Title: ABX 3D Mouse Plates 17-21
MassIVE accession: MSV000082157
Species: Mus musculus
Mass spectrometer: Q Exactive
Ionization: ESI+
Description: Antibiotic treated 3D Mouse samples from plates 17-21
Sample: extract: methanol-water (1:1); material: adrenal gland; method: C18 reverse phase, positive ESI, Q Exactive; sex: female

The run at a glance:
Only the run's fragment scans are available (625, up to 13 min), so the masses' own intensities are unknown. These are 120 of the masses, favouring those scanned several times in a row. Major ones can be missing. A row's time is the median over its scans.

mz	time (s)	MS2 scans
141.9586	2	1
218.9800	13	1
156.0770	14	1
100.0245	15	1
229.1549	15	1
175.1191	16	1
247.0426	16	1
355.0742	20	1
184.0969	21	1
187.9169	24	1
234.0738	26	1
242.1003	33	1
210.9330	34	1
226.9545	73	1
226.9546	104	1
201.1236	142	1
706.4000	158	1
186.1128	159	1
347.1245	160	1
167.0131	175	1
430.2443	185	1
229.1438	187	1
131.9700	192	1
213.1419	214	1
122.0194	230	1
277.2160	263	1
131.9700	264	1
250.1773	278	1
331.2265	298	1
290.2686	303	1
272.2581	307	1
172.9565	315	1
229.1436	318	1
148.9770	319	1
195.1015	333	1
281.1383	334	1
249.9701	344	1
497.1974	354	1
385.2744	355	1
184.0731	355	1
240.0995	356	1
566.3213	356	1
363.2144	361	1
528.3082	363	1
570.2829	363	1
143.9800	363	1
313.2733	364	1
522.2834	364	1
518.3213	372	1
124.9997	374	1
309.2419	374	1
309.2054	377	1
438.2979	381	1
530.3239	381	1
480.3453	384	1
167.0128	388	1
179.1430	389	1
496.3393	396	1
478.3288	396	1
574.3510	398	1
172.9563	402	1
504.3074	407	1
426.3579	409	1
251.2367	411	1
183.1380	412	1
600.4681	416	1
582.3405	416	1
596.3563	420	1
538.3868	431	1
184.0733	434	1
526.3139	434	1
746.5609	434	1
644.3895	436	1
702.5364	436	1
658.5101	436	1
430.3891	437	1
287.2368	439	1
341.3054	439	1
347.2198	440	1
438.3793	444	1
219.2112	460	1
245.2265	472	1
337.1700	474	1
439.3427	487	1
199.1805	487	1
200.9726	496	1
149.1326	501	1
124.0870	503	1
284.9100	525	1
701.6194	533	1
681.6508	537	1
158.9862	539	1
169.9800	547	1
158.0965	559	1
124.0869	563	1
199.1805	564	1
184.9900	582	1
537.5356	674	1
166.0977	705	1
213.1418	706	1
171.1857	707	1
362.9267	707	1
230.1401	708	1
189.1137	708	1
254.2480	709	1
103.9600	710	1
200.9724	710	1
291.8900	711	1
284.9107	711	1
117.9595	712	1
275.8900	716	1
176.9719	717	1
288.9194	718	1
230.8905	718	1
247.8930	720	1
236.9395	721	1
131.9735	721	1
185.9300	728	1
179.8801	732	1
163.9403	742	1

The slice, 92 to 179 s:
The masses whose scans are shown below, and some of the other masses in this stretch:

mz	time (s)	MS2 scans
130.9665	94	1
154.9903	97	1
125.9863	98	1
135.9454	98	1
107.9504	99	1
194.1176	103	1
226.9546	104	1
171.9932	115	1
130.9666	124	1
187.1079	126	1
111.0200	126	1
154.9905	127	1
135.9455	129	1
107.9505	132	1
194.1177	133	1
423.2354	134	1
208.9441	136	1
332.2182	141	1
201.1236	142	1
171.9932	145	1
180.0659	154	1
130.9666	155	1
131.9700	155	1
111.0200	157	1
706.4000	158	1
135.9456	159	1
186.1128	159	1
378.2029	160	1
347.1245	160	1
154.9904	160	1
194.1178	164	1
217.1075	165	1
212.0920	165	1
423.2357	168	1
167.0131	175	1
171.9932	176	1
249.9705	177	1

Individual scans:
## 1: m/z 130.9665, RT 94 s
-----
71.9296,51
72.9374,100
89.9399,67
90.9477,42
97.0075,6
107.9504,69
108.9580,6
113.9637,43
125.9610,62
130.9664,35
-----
Reads as inorganic or metal-containing ion.

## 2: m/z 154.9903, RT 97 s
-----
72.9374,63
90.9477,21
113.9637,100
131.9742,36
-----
Reads as inorganic or metal-containing ion.

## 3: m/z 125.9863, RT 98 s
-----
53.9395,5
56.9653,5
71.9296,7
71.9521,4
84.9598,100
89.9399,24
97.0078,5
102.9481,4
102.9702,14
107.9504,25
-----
Reads as inorganic or metal-containing ion.

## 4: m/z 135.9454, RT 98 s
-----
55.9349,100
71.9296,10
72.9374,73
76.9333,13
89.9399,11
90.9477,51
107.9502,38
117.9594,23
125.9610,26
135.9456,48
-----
Reads as inorganic or metal-containing ion.

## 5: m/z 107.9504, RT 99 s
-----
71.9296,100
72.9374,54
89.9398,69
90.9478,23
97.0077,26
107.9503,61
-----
Reads as inorganic or metal-containing ion.

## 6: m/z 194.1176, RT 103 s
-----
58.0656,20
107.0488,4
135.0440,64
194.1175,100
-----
[M]+ of C11H16NO2; best candidate, uncertain: (4-carboxyphenyl)methyl-trimethylazanium, C[N+](C)(C)Cc1ccc(C(=O)O)cc1.
Peak formulas, by exact mass: 58.0656 C3H8N+ (loss of C8H8O2); 107.0488 C7H7O+ (loss of C4H9NO); 135.0440 C8H7O2+ (loss of C3H9N); 194.1175 precursor
Chance of each structure for C11H16NO2 [M]+: (4-carboxyphenyl)methyl-trimethylazanium, C[N+](C)(C)Cc1ccc(C(=O)O)cc1, p=0.58; (3-carboxyphenyl)methyl-trimethylazanium, C[N+](C)(C)Cc1cccc(C(=O)O)c1, p=0.06; other, p=0.36

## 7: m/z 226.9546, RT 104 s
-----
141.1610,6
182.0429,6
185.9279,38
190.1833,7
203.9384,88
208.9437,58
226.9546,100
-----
Reads as salt cluster ion.

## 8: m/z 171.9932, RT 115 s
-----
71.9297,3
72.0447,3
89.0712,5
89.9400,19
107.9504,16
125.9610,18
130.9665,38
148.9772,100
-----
Reads as inorganic or metal-containing ion.

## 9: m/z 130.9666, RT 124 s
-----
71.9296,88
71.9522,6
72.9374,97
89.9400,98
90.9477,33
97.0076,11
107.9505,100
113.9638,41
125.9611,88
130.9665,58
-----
Reads as inorganic or metal-containing ion.

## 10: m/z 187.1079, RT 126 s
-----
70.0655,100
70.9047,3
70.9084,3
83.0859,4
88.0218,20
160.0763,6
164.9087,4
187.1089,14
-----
C8H15N2O3+; most likely C8H14N2O3 as [M+H]+. No structure assigned. Class: Carboxylic acids and derivatives. A better scan would help confirm this.
Peak formulas, by exact mass: 70.0655 C4H8N+ (loss of C4H7NO3); 187.1089 precursor
Chance of each structure for C8H14N2O3 [M+H]+: Alanyl-proline, CC(N)C(=O)N1CCCC1C(=O)O, p=0.23; Methyl prolylglycinate, COC(=O)CNC(=O)C1CCCN1, p=0.07; other, p=0.70

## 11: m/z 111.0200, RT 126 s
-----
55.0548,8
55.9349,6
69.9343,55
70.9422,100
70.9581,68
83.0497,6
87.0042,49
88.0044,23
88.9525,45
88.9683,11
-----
Reads as inorganic or metal-containing ion.

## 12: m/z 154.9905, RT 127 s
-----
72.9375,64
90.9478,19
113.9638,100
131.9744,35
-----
Reads as inorganic or metal-containing ion.

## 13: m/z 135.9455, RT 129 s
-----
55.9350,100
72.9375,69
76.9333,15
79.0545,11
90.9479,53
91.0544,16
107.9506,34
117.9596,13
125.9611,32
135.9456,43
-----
Reads as inorganic or metal-containing ion.

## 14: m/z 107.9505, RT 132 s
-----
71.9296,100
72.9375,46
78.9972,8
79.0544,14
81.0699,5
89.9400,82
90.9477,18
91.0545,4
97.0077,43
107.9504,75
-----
Reads as inorganic or metal-containing ion.

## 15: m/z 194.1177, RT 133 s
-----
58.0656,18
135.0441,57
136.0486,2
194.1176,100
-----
[M]+ of C11H16NO2; best candidate, uncertain: (4-carboxyphenyl)methyl-trimethylazanium, C[N+](C)(C)Cc1ccc(C(=O)O)cc1.
Peak formulas, by exact mass: 58.0656 C3H8N+ (loss of C8H8O2); 135.0441 C8H7O2+ (loss of C3H9N); 194.1176 precursor
Chance of each structure for C11H16NO2 [M]+: (4-carboxyphenyl)methyl-trimethylazanium, C[N+](C)(C)Cc1ccc(C(=O)O)cc1, p=0.58; (3-carboxyphenyl)methyl-trimethylazanium, C[N+](C)(C)Cc1cccc(C(=O)O)c1, p=0.06; other, p=0.36

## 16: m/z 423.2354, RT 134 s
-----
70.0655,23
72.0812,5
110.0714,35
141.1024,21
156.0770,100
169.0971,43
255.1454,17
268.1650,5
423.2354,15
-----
C19H31N6O5+; most likely C19H30N6O5 as [M+H]+. No structure assigned. Class: Polypeptides.
Peak formulas, by exact mass: 70.0655 C4H8N+; 72.0812 C4H10N+; 110.0714 C5H8N3+; 141.1024 C7H13N2O+; 156.0770 C6H10N3O2+; 169.0971 C8H13N2O2+; 255.1454 C11H19N4O3+ (loss of C8H12N2O2); 268.1650 C13H22N3O3+ (loss of C6H9N3O2); 423.2354 precursor
Chance of each structure for C19H30N6O5 [M+H]+: CC(NC(=O)C1CCCN1)C(=O)NC(C(=O)NC(Cc1cnc[nH]1)C(=O)O)C(C)C (in silico), p=0.13; CC(N)C(=O)N1CCCC1C(=O)NC(C(=O)NC(Cc1cnc[nH]1)C(=O)O)C(C)C (in silico), p=0.08; other, p=0.79

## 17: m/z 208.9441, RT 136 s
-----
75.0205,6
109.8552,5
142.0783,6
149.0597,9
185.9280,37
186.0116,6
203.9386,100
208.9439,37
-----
Reads as inorganic or metal-containing ion.

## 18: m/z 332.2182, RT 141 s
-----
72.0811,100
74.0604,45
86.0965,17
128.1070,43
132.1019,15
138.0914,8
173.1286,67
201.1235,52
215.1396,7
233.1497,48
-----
C15H30N3O5+; most likely C15H29N3O5 as [M+H]+. No structure assigned. Class: Polypeptides.
Peak formulas, by exact mass: 72.0811 C4H10N+; 74.0604 C3H8NO+; 86.0965 C5H12N+; 128.1070 C7H14NO+; 132.1019 C6H14NO2+; 138.0914 C8H12NO+ (loss of C7H18N2O4); 173.1286 C8H17N2O2+ (loss of C7H13NO3); 201.1235 C9H17N2O3+ (loss of C6H13NO2); 215.1396 C10H19N2O3+ (loss of C5H11NO2); 233.1497 C10H21N2O4+ (loss of C5H9NO)
Chance of each structure for C15H29N3O5 [M+H]+: Val-Thr-Leu, CC(C)CC(NC(=O)C(NC(=O)C(N)C(C)C)C(C)O)C(=O)O, p=0.16; Val-Thr-Ile, CCC(C)C(NC(=O)C(NC(=O)C(N)C(C)C)C(C)O)C(=O)O, p=0.06; other, p=0.78

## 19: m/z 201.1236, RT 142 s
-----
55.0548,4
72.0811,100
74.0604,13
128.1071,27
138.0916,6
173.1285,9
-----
Ion formula C9H17N2O3+; adduct and structure open. Class: Carboxylic acids and derivatives.
Peak formulas, by exact mass: 55.0548 C4H7+ (loss of C5H10N2O3); 72.0811 C4H10N+ (loss of C5H7NO3); 74.0604 C3H8NO+ (loss of C6H9NO2); 128.1071 C7H14NO+ (loss of C2H3NO2); 138.0916 C8H12NO+ (loss of CH5NO2); 173.1285 C8H17N2O2+ (loss of CO)

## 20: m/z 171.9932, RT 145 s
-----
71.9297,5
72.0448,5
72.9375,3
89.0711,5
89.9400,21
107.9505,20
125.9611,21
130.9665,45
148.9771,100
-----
Reads as inorganic or metal-containing ion.

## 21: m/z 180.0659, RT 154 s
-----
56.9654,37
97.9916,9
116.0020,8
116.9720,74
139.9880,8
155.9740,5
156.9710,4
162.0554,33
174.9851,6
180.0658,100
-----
Ion formula C9H10NO3+; adduct and structure open. A better scan would help confirm this.

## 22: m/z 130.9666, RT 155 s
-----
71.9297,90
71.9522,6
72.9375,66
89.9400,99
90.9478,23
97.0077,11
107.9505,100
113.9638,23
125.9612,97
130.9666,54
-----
Reads as inorganic or metal-containing ion.

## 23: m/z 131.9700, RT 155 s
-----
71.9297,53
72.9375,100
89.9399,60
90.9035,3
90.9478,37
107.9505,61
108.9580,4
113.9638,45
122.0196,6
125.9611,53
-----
Reads as inorganic or metal-containing ion.

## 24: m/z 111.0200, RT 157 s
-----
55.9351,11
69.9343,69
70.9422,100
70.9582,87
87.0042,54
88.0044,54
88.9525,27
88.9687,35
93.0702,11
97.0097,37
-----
Reads as inorganic or metal-containing ion. A better scan would help confirm this.

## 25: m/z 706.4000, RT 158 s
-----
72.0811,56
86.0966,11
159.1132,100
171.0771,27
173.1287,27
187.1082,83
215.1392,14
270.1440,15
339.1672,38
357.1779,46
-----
Ion formula probably C30H56N7O12+. A better scan would help confirm this.
Peak formulas, by exact mass: 72.0811 C4H10N+; 86.0966 C5H12N+; 159.1132 C7H15N2O2+; 171.0771 C7H11N2O3+; 173.1287 C8H17N2O2+; 187.1082 C8H15N2O3+; 215.1392 C10H19N2O3+; 339.1672 C15H23N4O5+; 357.1779 C15H25N4O6+
Chance of each structure for C30H55N7O12 [M+H]+: CC(C)CC(NC(=O)C(NC(=O)C(CO)NC(=O)C(NC(=O)C(NC(=O)C(N)CO)C(C)C)C(C)O)C(C)C)C(=O)NC(C(=O)O)C(C)O (in silico), p=0.11; other, p=0.89

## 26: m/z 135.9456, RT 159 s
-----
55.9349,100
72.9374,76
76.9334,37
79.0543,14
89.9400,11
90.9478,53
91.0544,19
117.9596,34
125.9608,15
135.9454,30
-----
Reads as inorganic or metal-containing ion.

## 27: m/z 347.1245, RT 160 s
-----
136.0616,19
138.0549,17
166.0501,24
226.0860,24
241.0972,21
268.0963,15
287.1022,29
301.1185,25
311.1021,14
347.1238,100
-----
C17H19N2O6+; most likely C17H18N2O6 as [M+H]+. No structure assigned.
Peak formulas, by exact mass: 138.0549 C7H8NO2+; 166.0501 C8H8NO3+ (loss of C9H11NO3); 226.0860 C14H12NO2+ (loss of C3H7NO4); 241.0972 C14H13N2O2+ (loss of C3H6O4); 268.0963 C16H14NO3+ (loss of CH5NO3); 287.1022 C15H15N2O4+ (loss of C2H4O2); 301.1185 C16H17N2O4+ (loss of CH2O2); 311.1021 C17H15N2O4+ (loss of 2 H2O); 347.1238 precursor

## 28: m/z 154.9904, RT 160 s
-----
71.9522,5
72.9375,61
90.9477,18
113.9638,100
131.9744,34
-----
Reads as inorganic or metal-containing ion.

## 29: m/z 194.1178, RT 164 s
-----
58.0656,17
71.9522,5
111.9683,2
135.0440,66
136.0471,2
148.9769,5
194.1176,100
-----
[M]+ of C11H16NO2; best candidate, uncertain: (4-carboxyphenyl)methyl-trimethylazanium, C[N+](C)(C)Cc1ccc(C(=O)O)cc1.
Peak formulas, by exact mass: 58.0656 C3H8N+ (loss of C8H8O2); 135.0440 C8H7O2+ (loss of C3H9N); 194.1176 precursor
Chance of each structure for C11H16NO2 [M]+: (4-carboxyphenyl)methyl-trimethylazanium, C[N+](C)(C)Cc1ccc(C(=O)O)cc1, p=0.57; (3-carboxyphenyl)methyl-trimethylazanium, C[N+](C)(C)Cc1cccc(C(=O)O)c1, p=0.06; other, p=0.37

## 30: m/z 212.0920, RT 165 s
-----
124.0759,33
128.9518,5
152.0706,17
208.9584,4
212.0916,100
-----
C10H14NO4+; most likely C10H13NO4 as [M+H]+. No structure assigned.
Peak formulas, by exact mass: 124.0759 C7H10NO+ (loss of C3H4O3); 152.0706 C8H10NO2+ (loss of C2H4O2); 212.0916 precursor
Chance of each structure for C10H13NO4 [M+H]+: Farinomalein, CC(C)C1=CC(=O)N(CCC(=O)O)C1=O, p=0.10; C=NC12C=CC(O)(C(C)OC(C)=O)C1O2 (in silico), p=0.06; other, p=0.84

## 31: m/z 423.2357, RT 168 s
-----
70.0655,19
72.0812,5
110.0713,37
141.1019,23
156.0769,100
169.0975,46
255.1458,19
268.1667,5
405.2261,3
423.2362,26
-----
C19H31N6O5+; most likely C19H30N6O5 as [M+H]+. No structure assigned. Class: Polypeptides.
Peak formulas, by exact mass: 70.0655 C4H8N+; 72.0812 C4H10N+; 110.0713 C5H8N3+; 141.1019 C7H13N2O+; 156.0769 C6H10N3O2+; 169.0975 C8H13N2O2+; 255.1458 C11H19N4O3+ (loss of C8H12N2O2); 268.1667 C13H22N3O3+ (loss of C6H9N3O2); 423.2362 precursor
Chance of each structure for C19H30N6O5 [M+H]+: CC(NC(=O)C1CCCN1)C(=O)NC(C(=O)NC(Cc1cnc[nH]1)C(=O)O)C(C)C (in silico), p=0.13; CC(N)C(=O)N1CCCC1C(=O)NC(C(=O)NC(Cc1cnc[nH]1)C(=O)O)C(C)C (in silico), p=0.08; other, p=0.79

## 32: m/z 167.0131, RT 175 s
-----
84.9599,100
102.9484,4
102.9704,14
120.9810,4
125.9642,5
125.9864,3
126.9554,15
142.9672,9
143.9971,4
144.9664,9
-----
Reads as inorganic or metal-containing ion.

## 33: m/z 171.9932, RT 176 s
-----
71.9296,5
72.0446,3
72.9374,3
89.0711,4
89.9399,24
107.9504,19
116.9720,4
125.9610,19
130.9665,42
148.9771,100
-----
Reads as inorganic or metal-containing ion.

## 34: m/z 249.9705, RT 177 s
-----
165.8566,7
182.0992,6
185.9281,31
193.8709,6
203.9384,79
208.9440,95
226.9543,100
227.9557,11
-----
Reads as inorganic or metal-containing ion.

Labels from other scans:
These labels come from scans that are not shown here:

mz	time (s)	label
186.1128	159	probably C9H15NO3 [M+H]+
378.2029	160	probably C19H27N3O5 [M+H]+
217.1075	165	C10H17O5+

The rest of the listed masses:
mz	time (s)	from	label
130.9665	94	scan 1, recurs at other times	probably an inorganic or metal-containing ion (perhaps background, or a peak's tail)
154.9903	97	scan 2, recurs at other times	probably an inorganic or metal-containing ion (perhaps background, or a peak's tail)
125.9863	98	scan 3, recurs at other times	probably an inorganic or metal-containing ion (perhaps background, or a peak's tail)
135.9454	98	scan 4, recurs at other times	probably an inorganic or metal-containing ion (perhaps background, or a peak's tail)
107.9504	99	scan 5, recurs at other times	probably an inorganic or metal-containing ion (perhaps background, or a peak's tail)
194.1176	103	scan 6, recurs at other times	tentatively (4-carboxyphenyl)methyl-trimethylazanium, C11H16NO2 [M]+, usually a lab contaminant (perhaps background, or a peak's tail)
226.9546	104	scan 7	probably a salt cluster ion
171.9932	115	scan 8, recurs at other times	probably an inorganic or metal-containing ion (perhaps background, or a peak's tail)
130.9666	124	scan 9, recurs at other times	probably an inorganic or metal-containing ion (perhaps background, or a peak's tail)
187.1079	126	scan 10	probably C8H14N2O3 [M+H]+
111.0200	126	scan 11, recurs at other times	probably an inorganic or metal-containing ion (perhaps background, or a peak's tail)
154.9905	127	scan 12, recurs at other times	probably an inorganic or metal-containing ion (perhaps background, or a peak's tail)
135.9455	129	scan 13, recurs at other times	probably an inorganic or metal-containing ion (perhaps background, or a peak's tail)
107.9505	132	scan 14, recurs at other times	probably an inorganic or metal-containing ion (perhaps background, or a peak's tail)
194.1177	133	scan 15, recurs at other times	tentatively (4-carboxyphenyl)methyl-trimethylazanium, C11H16NO2 [M]+, usually a lab contaminant (perhaps background, or a peak's tail)
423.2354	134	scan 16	probably C19H30N6O5 [M+H]+
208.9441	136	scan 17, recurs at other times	probably an inorganic or metal-containing ion (perhaps background, or a peak's tail)
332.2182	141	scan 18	probably C15H29N3O5 [M+H]+
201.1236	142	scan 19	C9H17N2O3+
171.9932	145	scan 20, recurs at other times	probably an inorganic or metal-containing ion (perhaps background, or a peak's tail)
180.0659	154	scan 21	probably C9H10NO3+
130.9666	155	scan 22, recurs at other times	probably an inorganic or metal-containing ion (perhaps background, or a peak's tail)
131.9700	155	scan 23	probably an inorganic or metal-containing ion
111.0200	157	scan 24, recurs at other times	probably an inorganic or metal-containing ion (perhaps background, or a peak's tail)
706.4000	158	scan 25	tentatively C30H56N7O12+
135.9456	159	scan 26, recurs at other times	probably an inorganic or metal-containing ion (perhaps background, or a peak's tail)
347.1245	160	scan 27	probably C17H18N2O6 [M+H]+
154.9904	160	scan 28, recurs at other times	probably an inorganic or metal-containing ion (perhaps background, or a peak's tail)
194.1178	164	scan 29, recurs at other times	tentatively (4-carboxyphenyl)methyl-trimethylazanium, C11H16NO2 [M]+, usually a lab contaminant (perhaps background, or a peak's tail)
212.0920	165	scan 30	probably C10H13NO4 [M+H]+
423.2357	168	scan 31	probably C19H30N6O5 [M+H]+
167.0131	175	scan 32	probably an inorganic or metal-containing ion
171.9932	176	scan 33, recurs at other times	probably an inorganic or metal-containing ion (perhaps background, or a peak's tail)
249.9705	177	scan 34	probably an inorganic or metal-containing ion